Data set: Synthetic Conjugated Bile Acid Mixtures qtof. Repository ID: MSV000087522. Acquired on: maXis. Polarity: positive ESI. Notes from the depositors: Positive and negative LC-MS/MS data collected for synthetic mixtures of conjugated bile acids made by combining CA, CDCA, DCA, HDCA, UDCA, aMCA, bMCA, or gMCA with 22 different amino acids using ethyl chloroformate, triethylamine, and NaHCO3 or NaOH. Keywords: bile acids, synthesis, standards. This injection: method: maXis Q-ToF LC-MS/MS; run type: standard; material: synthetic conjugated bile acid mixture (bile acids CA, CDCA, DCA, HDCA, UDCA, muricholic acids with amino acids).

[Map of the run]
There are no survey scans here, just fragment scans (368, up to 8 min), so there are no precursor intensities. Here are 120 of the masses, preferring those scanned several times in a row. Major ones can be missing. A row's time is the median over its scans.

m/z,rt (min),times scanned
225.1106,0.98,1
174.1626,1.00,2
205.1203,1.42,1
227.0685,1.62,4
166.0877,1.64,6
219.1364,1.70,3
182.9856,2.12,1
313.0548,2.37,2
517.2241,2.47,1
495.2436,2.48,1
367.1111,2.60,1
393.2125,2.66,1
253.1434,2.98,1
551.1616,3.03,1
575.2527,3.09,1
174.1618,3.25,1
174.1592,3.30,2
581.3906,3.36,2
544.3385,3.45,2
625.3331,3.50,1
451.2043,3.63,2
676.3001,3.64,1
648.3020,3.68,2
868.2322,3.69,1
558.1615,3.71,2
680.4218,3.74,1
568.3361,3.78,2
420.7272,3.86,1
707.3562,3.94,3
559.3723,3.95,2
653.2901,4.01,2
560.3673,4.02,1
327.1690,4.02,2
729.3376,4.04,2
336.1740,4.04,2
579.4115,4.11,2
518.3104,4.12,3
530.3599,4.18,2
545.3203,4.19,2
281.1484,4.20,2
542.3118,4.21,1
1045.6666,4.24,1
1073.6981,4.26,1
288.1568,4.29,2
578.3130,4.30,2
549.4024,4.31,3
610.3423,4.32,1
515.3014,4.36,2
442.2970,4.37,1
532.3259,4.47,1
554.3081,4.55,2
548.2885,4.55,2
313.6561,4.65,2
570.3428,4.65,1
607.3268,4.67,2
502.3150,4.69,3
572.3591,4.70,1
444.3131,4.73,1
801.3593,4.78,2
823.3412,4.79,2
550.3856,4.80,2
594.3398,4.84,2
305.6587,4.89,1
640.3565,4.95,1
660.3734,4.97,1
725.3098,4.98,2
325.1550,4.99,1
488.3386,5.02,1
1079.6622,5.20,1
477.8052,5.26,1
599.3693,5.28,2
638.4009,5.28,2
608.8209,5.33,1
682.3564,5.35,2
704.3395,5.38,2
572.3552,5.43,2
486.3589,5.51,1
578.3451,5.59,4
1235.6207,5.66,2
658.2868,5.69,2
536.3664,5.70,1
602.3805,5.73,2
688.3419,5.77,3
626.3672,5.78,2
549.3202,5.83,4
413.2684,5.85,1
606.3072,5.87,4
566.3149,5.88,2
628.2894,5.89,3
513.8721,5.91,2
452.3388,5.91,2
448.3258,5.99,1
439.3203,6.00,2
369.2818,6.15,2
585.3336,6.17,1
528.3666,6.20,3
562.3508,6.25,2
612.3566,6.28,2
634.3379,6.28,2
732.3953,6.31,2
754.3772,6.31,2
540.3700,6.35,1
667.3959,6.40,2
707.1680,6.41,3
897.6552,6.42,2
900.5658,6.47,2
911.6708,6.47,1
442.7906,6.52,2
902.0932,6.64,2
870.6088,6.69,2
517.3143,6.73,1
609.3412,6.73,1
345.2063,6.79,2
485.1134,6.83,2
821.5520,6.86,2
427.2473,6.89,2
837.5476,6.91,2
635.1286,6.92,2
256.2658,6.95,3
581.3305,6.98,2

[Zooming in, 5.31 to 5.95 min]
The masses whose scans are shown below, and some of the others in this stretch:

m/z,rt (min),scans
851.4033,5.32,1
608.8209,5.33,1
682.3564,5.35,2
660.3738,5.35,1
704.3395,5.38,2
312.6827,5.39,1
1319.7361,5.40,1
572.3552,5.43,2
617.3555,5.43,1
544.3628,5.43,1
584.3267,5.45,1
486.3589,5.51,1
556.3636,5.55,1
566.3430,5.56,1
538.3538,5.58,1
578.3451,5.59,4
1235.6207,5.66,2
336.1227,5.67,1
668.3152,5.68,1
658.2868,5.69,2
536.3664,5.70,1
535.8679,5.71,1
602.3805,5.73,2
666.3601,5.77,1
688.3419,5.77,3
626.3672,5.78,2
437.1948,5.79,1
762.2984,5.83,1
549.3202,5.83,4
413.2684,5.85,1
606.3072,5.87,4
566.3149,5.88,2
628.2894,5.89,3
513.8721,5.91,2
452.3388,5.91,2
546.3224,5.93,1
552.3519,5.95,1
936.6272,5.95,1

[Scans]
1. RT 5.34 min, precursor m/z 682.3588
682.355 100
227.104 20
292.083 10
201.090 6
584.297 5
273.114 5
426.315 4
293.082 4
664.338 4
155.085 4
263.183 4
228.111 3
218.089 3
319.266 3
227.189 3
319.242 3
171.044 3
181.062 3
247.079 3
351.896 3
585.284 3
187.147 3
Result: [M+Na]+ of C36H53NO10; a weak lead is CC(=O)OCOc1ccc(CC(NC(=O)CCC(C)C2CCC3C4C(O)CC5CC(O)CCC5(C)C4CC(O)C23C)C(=O)O)cc1O or something close to it. This ion alone may not settle the call.
Assigned peaks:
- 682.355: precursor
- 319.266: C21H35O2+
- 263.183: C20H23+
- 228.111: C7H18NO7+
- 227.104: C13H16NaO2+
- 201.090: C11H14NaO2+
- 181.062: C11H10NaO+

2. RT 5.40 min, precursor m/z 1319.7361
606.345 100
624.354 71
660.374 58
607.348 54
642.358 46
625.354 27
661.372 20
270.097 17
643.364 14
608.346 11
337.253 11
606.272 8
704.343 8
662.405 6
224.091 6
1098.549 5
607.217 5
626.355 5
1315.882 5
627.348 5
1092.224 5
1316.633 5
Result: Elutes with scan 1, and the two masses fit one molecule, C36H53NO10, as [M+Na]+ there and [2M+H]+ here. The ion is then C72H107N2O20+.

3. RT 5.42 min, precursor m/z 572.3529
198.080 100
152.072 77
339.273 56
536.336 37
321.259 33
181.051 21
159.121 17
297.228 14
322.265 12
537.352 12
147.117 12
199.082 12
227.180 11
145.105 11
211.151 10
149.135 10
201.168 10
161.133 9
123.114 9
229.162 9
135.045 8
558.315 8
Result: Neutral losses: 2 H2O to 536.336.

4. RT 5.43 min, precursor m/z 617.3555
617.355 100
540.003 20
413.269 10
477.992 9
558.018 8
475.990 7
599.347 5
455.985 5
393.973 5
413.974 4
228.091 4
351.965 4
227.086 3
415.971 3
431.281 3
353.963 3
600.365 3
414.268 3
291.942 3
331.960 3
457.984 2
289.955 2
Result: Composition C35H50N2NaO6+; not identified further. A better scan would help confirm this.

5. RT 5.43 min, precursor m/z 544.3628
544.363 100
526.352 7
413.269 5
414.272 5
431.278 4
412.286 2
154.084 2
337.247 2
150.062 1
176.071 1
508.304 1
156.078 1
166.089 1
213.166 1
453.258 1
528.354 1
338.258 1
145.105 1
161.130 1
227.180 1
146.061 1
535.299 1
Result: [M+Na]+ of C30H51NO6; a weak lead is Leucocholic acid, CC(C)CC(NC(=O)CCC(C)C1CCC2C3C(O)CC4CC(O)CCC4(C)C3CC(O)C12C)C(=O)O or something close to it. Class: Steroids and steroid derivatives.
Structure candidates for C30H51NO6 [M+Na]+, most likely first:
- Leucocholic acid, CC(C)CC(NC(=O)CCC(C)C1CCC2C3C(O)CC4CC(O)CCC4(C)C3CC(O)C12C)C(=O)O: 45%
- CC(CCC(=O)NCCCCCC(=O)O)C1CCC2C3C(O)CC4CC(O)CCC4(C)C3CC(O)C12C: 14%
- Ile-CA, CCC(C)C(NC(=O)CCC(C)C1CCC2C3C(O)CC4CC(O)CCC4(C)C3CC(O)C12C)C(=O)O: 4%
- CC(C)CC(NC(=O)CCC(C)C1CCC2C3C(O)C(O)C4CC(O)CCC4(C)C3CCC12C)C(=O)O (in silico): 3%
- not listed: 34%
Assigned peaks:
- 544.363: precursor
- 526.352: C30H49NNaO5+ (loss of H2O)
- 431.278: C24H40NaO5+
- 413.269: C24H38NaO4+
- 412.286: C24H39NNaO3+
- 338.258: C16H36NO6+
- 213.166: C16H21+
- 176.071: C10H10NO2+
- 166.089: C9H12NO2+
- 154.084: C6H13NNaO2+
- 146.061: C9H8NO+

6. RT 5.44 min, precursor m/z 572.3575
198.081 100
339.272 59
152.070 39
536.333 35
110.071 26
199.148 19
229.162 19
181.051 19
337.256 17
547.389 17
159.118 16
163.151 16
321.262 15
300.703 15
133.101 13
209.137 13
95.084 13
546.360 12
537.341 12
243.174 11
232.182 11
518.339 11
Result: Composition C33H50NO7+; not identified further.

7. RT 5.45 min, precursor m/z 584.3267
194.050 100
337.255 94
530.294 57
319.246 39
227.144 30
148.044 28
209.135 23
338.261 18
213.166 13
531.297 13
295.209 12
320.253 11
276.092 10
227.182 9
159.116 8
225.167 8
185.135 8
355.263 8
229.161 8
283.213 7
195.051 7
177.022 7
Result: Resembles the [M+H]+ spectrum of Met-CA (CSCCC(NC(=O)CCC(C)C1CCC2C3C(O)CC4CC(O)CCC4(C)C3CC(O)C12C)C(=O)O, m/z 540.3353); the precursor differs by +CO2. (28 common, 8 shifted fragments) Likely C30H49NO8S, observed as [M+H]+. Suggests a carboxyl group added.
Assigned peaks:
- 355.263: C24H35O2+
- 337.255: C24H33O+
- 276.092: C11H18NO5S+
- 229.161: C16H21O+
- 227.182: C17H23+
- 227.144: C16H19O+
- 225.167: C17H21+
- 213.166: C16H21+
- 209.135: C16H17+
- 194.050: C6H12NO4S+
- 185.135: C14H17+
- 177.022: C6H9O4S+
- 148.044: C5H10NO2S+

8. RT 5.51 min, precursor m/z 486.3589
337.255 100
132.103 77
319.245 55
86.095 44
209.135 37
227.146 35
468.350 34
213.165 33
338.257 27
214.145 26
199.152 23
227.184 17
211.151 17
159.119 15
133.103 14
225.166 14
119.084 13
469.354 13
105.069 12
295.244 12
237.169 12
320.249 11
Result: [M+H-2H2O]+ of C30H51NO6; probably Leucocholic acid, CC(C)CC(NC(=O)CCC(C)C1CCC2C3C(O)CC4CC(O)CCC4(C)C3CC(O)C12C)C(=O)O or a near isomer.
Structure candidates for C30H51NO6 [M+H-2H2O]+, most likely first:
- Leucocholic acid, CC(C)CC(NC(=O)CCC(C)C1CCC2C3C(O)CC4CC(O)CCC4(C)C3CC(O)C12C)C(=O)O: 46%
- Ile-CA, CCC(C)C(NC(=O)CCC(C)C1CCC2C3C(O)CC4CC(O)CCC4(C)C3CC(O)C12C)C(=O)O: 21%
- not listed: 33%
Assigned peaks:
- 468.350: C30H46NO3+ (loss of H2O)
- 337.255: C24H33O+
- 295.244: C22H31+
- 227.146: C16H19O+
- 225.166: C17H21+
- 214.145: C11H20NO3+
- 213.165: C16H21+
- 211.151: C16H19+
- 209.135: C16H17+
- 159.119: C12H15+
- 133.103: C10H13+
- 132.103: C6H14NO2+
- 105.069: C8H9+

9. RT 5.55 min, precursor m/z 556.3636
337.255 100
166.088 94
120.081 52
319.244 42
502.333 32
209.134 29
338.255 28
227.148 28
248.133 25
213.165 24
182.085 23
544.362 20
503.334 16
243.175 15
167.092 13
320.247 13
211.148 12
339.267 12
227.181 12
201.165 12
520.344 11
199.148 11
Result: Tentative: Phe-CA (C33H49NO6, [M+H]+), CC(CCC(=O)NC(Cc1ccccc1)C(=O)O)C1CCC2C3C(O)CC4CC(O)CCC4(C)C3CC(O)C12C, or a close isomer.
Assigned peaks:
- 520.344: C33H46NO4+ (loss of 2 H2O)
- 502.333: C33H44NO3+ (loss of 3 H2O)
- 338.255: C16H36NO6+
- 337.255: C24H33O+
- 319.244: C24H31+
- 243.175: C17H23O+
- 227.181: C17H23+
- 213.165: C16H21+
- 211.148: C16H19+
- 209.134: C16H17+
- 201.165: C15H21+
- 199.148: C15H19+
- 166.088: C9H12NO2+
- 120.081: C8H10N+

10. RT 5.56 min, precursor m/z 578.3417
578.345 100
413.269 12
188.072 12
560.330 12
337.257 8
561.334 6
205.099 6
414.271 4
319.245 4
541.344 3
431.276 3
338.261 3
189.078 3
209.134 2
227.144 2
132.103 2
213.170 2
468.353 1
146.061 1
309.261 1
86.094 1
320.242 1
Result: Comes out with scan 9, and the two masses fit one molecule, C33H49NO6, as [M+H]+ there and [M+Na]+ here. [M+Na]+ of C33H49NO6: Phe-CA, CC(CCC(=O)NC(Cc1ccccc1)C(=O)O)C1CCC2C3C(O)CC4CC(O)CCC4(C)C3CC(O)C12C, or an isomer much like it. A better scan would help confirm this.
Structure candidates for C33H49NO6 [M+Na]+, most likely first:
- Phe-CA, CC(CCC(=O)NC(Cc1ccccc1)C(=O)O)C1CCC2C3C(O)CC4CC(O)CCC4(C)C3CC(O)C12C: 24%
- not listed: 76%
Assigned peaks:
- 578.345: precursor
- 468.353: C30H46NO3+
- 337.257: C24H33O+
- 320.242: C23H30N+
- 319.245: C24H31+
- 309.261: C23H33+
- 209.134: C16H17+
- 188.072: C11H10NO2+
- 146.061: C9H8NO+
- 132.103: C6H14NO2+

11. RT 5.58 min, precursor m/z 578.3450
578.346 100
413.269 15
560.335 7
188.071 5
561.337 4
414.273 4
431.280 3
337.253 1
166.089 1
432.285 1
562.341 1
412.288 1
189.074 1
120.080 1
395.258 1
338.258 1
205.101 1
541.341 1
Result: Comes out with scan 9, and together they fit one molecule, C33H49NO6, as [M+H]+ there and [M+Na]+ here. [M+Na]+, C33H49NO6, CC(CCC(=O)NC(Cc1ccccc1)C(=O)O)C1CCC2C3C(O)CC4CC(O)CCC4(C)C3CC(O)C12C, Phe-CA [level 2].
Assigned peaks:
- 578.346: precursor
- 560.335: C33H47NNaO5+ (loss of H2O)
- 166.089: C9H12NO2+ (piece *NC(Cc1ccccc1)C(=O)O)
- 120.080: C6H11NNa+

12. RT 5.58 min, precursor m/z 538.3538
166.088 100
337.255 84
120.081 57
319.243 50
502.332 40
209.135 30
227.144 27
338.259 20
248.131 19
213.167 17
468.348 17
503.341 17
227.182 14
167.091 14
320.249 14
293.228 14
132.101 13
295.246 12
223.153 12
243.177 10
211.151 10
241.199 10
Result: Elutes with scan 9, and together they fit one molecule, C33H49NO6, as [M+H]+ there and [M+H-H2O]+ here. So this ion is probably C33H48NO5+.
Assigned peaks:
- 502.332: C33H44NO3+ (loss of 2 H2O)
- 468.348: C30H46NO3+ (loss of C3H2O2)
- 337.255: C24H33O+
- 319.243: C24H31+
- 295.246: C22H31+
- 293.228: C22H29+
- 248.131: C14H18NO3+
- 243.177: C17H23O+
- 227.182: C17H23+
- 227.144: C16H19O+
- 213.167: C16H21+
- 211.151: C16H19+
- 209.135: C16H17+
- 166.088: C9H12NO2+
- 120.081: C8H10N+

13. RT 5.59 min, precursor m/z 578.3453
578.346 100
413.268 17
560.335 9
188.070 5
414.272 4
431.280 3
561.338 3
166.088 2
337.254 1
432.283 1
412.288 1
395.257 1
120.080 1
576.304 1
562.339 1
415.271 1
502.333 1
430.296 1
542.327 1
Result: Elutes with scan 9, and together they fit one molecule, C33H49NO6, as [M+H]+ there and [M+Na]+ here. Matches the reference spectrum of Phe-CA. Formula C33H49NO6, ion [M+Na]+, structure OC1CC2C(C(O)CC3CC(O)CCC32C)C2CCC(C(C)CCC(=O)NC(Cc3ccccc3)C(=O)O)C12C.
Assigned peaks:
- 578.346: precursor
- 560.335: C33H47NNaO5+ (loss of H2O)
- 395.257: C24H36NaO3+
- 166.088: C9H12NO2+ (piece *NC(Cc1ccccc1)C(=O)O)

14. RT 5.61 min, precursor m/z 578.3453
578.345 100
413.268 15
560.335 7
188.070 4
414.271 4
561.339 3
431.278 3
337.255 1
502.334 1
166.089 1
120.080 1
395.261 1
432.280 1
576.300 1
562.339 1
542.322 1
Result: Elutes with scan 9, and together they fit one molecule, C33H49NO6, as [M+H]+ there and [M+Na]+ here. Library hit: Phe-CA; C33H49NO6; [M+Na]+; CC(CCC(=O)NC(Cc1ccccc1)C(=O)O)C1CCC2C3C(O)CC4CC(O)CCC4(C)C3CC(O)C12C.
Assigned peaks:
- 578.345: precursor
- 560.335: C33H47NNaO5+ (loss of H2O)
- 431.278: C24H40NaO5+
- 188.070: C9H11NNaO2+
- 166.089: C9H12NO2+ (piece *NC(Cc1ccccc1)C(=O)O)
- 120.080: C6H11NNa+

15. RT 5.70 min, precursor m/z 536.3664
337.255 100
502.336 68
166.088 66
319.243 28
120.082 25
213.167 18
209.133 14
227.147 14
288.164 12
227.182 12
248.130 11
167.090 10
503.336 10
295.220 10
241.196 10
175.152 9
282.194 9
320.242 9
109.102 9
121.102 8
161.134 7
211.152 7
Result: Fragments with one fitting formula: 161.134 C12H17+, 120.082 C8H10N+, 109.102 C8H13+.

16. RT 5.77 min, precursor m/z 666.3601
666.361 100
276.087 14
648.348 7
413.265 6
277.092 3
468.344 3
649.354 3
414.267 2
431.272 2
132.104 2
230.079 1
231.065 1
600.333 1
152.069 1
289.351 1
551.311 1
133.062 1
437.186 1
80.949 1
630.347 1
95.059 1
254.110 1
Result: Ranked ion formulas (unconfirmed): C33H52N3O11+, score 0.16.

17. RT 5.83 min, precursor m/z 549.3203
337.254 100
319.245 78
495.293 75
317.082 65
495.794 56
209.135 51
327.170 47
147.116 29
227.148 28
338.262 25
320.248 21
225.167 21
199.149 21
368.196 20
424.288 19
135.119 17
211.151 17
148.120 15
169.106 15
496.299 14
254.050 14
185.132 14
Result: Neutral losses: 3 H2O to 495.293. Fragments with one fitting formula: 135.119 C10H15+.

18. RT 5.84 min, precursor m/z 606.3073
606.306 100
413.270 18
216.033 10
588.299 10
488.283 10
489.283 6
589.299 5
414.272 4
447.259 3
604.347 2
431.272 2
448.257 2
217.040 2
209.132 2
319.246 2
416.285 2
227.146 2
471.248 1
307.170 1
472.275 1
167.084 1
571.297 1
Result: Best ion formula, uncertain: C30H49NNaO8S+.
Assigned peaks:
- 606.306: precursor
- 588.299: C30H47NNaO7S+ (loss of H2O)
- 489.283: C26H42NaO7+
- 448.257: C25H38NO4S+
- 217.040: C5H13O7S+

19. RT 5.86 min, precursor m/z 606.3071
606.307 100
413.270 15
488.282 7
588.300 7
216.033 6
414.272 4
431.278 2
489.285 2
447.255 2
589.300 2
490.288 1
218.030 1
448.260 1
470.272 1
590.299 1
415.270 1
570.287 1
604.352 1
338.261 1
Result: Best ion formula, uncertain: C30H49NNaO8S+.
Assigned peaks:
- 606.307: precursor
- 588.300: C30H47NNaO7S+ (loss of H2O)

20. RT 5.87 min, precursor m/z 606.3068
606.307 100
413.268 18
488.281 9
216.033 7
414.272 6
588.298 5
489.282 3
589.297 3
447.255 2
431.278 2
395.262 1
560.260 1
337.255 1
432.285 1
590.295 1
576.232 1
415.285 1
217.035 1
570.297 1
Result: Best ion formula, uncertain: C30H49NNaO8S+.
Assigned peaks:
- 606.307: precursor
- 588.298: C30H47NNaO7S+ (loss of H2O)

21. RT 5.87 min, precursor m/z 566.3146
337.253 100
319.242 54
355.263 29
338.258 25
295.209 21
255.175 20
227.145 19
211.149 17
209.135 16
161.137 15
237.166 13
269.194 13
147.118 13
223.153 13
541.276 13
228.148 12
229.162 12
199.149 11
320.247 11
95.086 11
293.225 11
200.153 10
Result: Best ion formula, uncertain: C30H48NO7S+.
Assigned peaks:
- 355.263: C24H35O2+
- 337.253: C24H33O+
- 319.242: C24H31+
- 255.175: C18H23O+
- 237.166: C18H21+
- 227.145: C16H19O+
- 223.153: C14H23S+
- 211.149: C16H19+
- 209.135: C16H17+
- 199.149: C15H19+
- 161.137: C9H21S+
- 147.118: C11H15+
- 95.086: C7H11+

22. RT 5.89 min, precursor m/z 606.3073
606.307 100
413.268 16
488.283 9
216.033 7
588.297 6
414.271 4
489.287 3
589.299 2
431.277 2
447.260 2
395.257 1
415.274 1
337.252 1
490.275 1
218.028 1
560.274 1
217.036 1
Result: Best ion formula, uncertain: C30H49NNaO8S+.
Assigned peaks:
- 606.307: precursor
- 588.297: C30H47NNaO7S+ (loss of H2O)
- 413.268: C24H38NaO4+
- 395.257: C24H36NaO3+

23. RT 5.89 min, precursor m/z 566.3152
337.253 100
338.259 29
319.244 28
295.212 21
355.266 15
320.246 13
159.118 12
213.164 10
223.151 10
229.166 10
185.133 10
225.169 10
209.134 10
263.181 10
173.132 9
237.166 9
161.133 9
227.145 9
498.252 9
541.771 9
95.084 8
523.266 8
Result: Best ion formula, uncertain: C30H48NO7S+. A better scan would help confirm this.
Structure candidates for C30H47NO7S [M+H]+, most likely first:
- CC(CCC(=O)NC1(S(=O)(=O)O)C=CC=CC1)C1CCC2C3C(O)CC4CC(O)CCC4(C)C3CC(O)C12C: 17%
- not listed: 83%
Assigned peaks:
- 498.252: C25H40NO7S+ (loss of C5H8)
- 355.266: C24H35O2+
- 337.253: C24H33O+
- 319.244: C24H31+
- 263.181: C20H23+
- 237.166: C18H21+
- 227.145: C16H19O+
- 225.169: C14H25S+
- 223.151: C17H19+
- 213.164: C16H21+
- 209.134: C16H17+
- 185.133: C14H17+
- 161.133: C12H17+
- 159.118: C12H15+

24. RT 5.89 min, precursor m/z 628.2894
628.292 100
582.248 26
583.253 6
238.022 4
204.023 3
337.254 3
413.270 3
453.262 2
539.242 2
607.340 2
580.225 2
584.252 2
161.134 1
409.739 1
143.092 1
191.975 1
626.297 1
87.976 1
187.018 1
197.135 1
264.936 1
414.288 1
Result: Neutral losses: C2H6O to 582.248. Fragments with one fitting formula: 161.134 C12H17+, 143.092 C5H11N4O+.

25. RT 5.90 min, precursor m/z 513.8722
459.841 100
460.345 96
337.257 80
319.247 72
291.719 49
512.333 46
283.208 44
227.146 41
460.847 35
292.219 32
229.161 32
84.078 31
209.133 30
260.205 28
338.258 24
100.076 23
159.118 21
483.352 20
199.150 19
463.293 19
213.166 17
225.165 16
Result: Neutral losses: 3 H2O to 459.841. Fragments with one fitting formula: 159.118 C12H15+.

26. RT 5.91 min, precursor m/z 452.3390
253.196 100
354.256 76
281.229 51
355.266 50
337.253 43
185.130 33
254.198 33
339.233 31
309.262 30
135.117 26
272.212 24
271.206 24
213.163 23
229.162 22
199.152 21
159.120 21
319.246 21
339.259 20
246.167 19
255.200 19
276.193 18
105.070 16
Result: Best ion formula, uncertain: C26H46NO5+.
Structure candidates, most likely first:
- CC(CCC(=O)O)C1CCC2C3C(O)CC4CC(OCCN)CCC4(C)C3CC(O)C12C as [M+H]+: 15%
- C=COC(=O)CCC(C)C1CCC2C3C(O)CC4CC(O)CCC4(C)C3CC(O)C12C as [M+NH4]+: 6%
- CCOC(=O)CCC(C)C1CCC2C3C(=O)CC4CC(O)CCC4(C)C3CC(O)C12C as [M+NH4]+: 6%
- not listed: 73%
Assigned peaks:
- 355.266: C24H35O2+
- 339.233: C23H31O2+
- 337.253: C24H33O+
- 319.246: C24H31+
- 309.262: C23H33+
- 229.162: C16H21O+
- 135.117: C10H15+
- 105.070: C8H9+

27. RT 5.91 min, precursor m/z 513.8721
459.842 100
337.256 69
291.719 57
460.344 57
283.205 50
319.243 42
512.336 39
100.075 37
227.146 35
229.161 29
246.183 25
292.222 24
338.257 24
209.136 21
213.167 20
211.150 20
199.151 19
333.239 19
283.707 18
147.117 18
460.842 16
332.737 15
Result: Neutral losses: 3 H2O to 459.842.

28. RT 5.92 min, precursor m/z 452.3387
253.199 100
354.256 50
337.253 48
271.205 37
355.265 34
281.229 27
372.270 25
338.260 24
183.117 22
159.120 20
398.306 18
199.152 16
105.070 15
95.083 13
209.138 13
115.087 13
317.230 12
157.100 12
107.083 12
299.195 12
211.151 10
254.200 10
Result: Best ion formula, uncertain: C26H46NO5+.

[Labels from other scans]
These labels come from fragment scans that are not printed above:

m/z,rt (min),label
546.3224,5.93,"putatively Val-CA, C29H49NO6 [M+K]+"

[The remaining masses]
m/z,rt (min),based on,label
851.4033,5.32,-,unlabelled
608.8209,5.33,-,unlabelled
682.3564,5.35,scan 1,"tentatively CC(=O)OCOc1ccc(CC(NC(=O)CCC(C)C2CCC3C4C(O)CC5CC(O)CCC5(C)C4CC(O)C23C)C(=O)O)cc1O or an isomer, C36H53NO10 [M+Na]+"
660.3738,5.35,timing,probably [M+H]+ of the molecule that gives 682.3564 (C36H53NO10)
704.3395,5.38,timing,probably [M+2Na-H]+ of the molecule that gives 682.3564 (C36H53NO10)
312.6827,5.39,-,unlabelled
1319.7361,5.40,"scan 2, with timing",probably [2M+H]+ of the molecule that gives 682.3564 (C36H53NO10)
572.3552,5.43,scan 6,probably C33H50NO7+
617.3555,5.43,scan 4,probably C35H50N2NaO6+
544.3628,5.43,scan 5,"tentatively Leucocholic acid or an isomer, C30H51NO6 [M+Na]+"
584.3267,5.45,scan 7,probably C30H49NO8S [M+H]+
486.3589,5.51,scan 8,"likely Leucocholic acid or an isomer, C30H51NO6 [M+H-2H2O]+"
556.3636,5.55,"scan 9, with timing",probably [M+H]+ of the molecule that gives 578.3451 (likely Phe-CA or an isomer)
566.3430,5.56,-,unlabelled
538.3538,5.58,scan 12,C33H48NO5+
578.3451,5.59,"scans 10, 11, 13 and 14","likely Phe-CA or an isomer, C33H49NO6 [M+Na]+"
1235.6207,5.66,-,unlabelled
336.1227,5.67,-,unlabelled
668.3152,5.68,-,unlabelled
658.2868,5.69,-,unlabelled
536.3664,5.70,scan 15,unlabelled
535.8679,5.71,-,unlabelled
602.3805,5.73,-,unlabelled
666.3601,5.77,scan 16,unlabelled
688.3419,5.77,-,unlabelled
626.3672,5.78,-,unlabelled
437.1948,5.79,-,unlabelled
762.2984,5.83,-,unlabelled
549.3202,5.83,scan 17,unlabelled
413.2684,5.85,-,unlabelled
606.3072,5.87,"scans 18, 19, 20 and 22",tentatively C30H49NNaO8S+
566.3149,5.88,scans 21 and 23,tentatively C30H48NO7S+
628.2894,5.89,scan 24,unlabelled
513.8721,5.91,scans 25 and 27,unlabelled
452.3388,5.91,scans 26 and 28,tentatively C26H46NO5+
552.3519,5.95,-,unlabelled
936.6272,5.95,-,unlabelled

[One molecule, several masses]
- At 5.35 min, 4 masses probably come from one molecule, tentatively CC(=O)OCOc1ccc(CC(NC(=O)CCC(C)C2CCC3C4C(O)CC5CC(O)CCC5(C)C4CC(O)C23C)C(=O)O)cc1O or an isomer (C36H53NO10): 682.3564 [M+Na]+, 660.3738 [M+H]+, 704.3395 [M+2Na-H]+ and 1319.7361 [2M+H]+.
- At 5.59 min, 2 masses probably come from one molecule, likely Phe-CA or an isomer (C33H49NO6): 578.3451 [M+Na]+ and 556.3636 [M+H]+.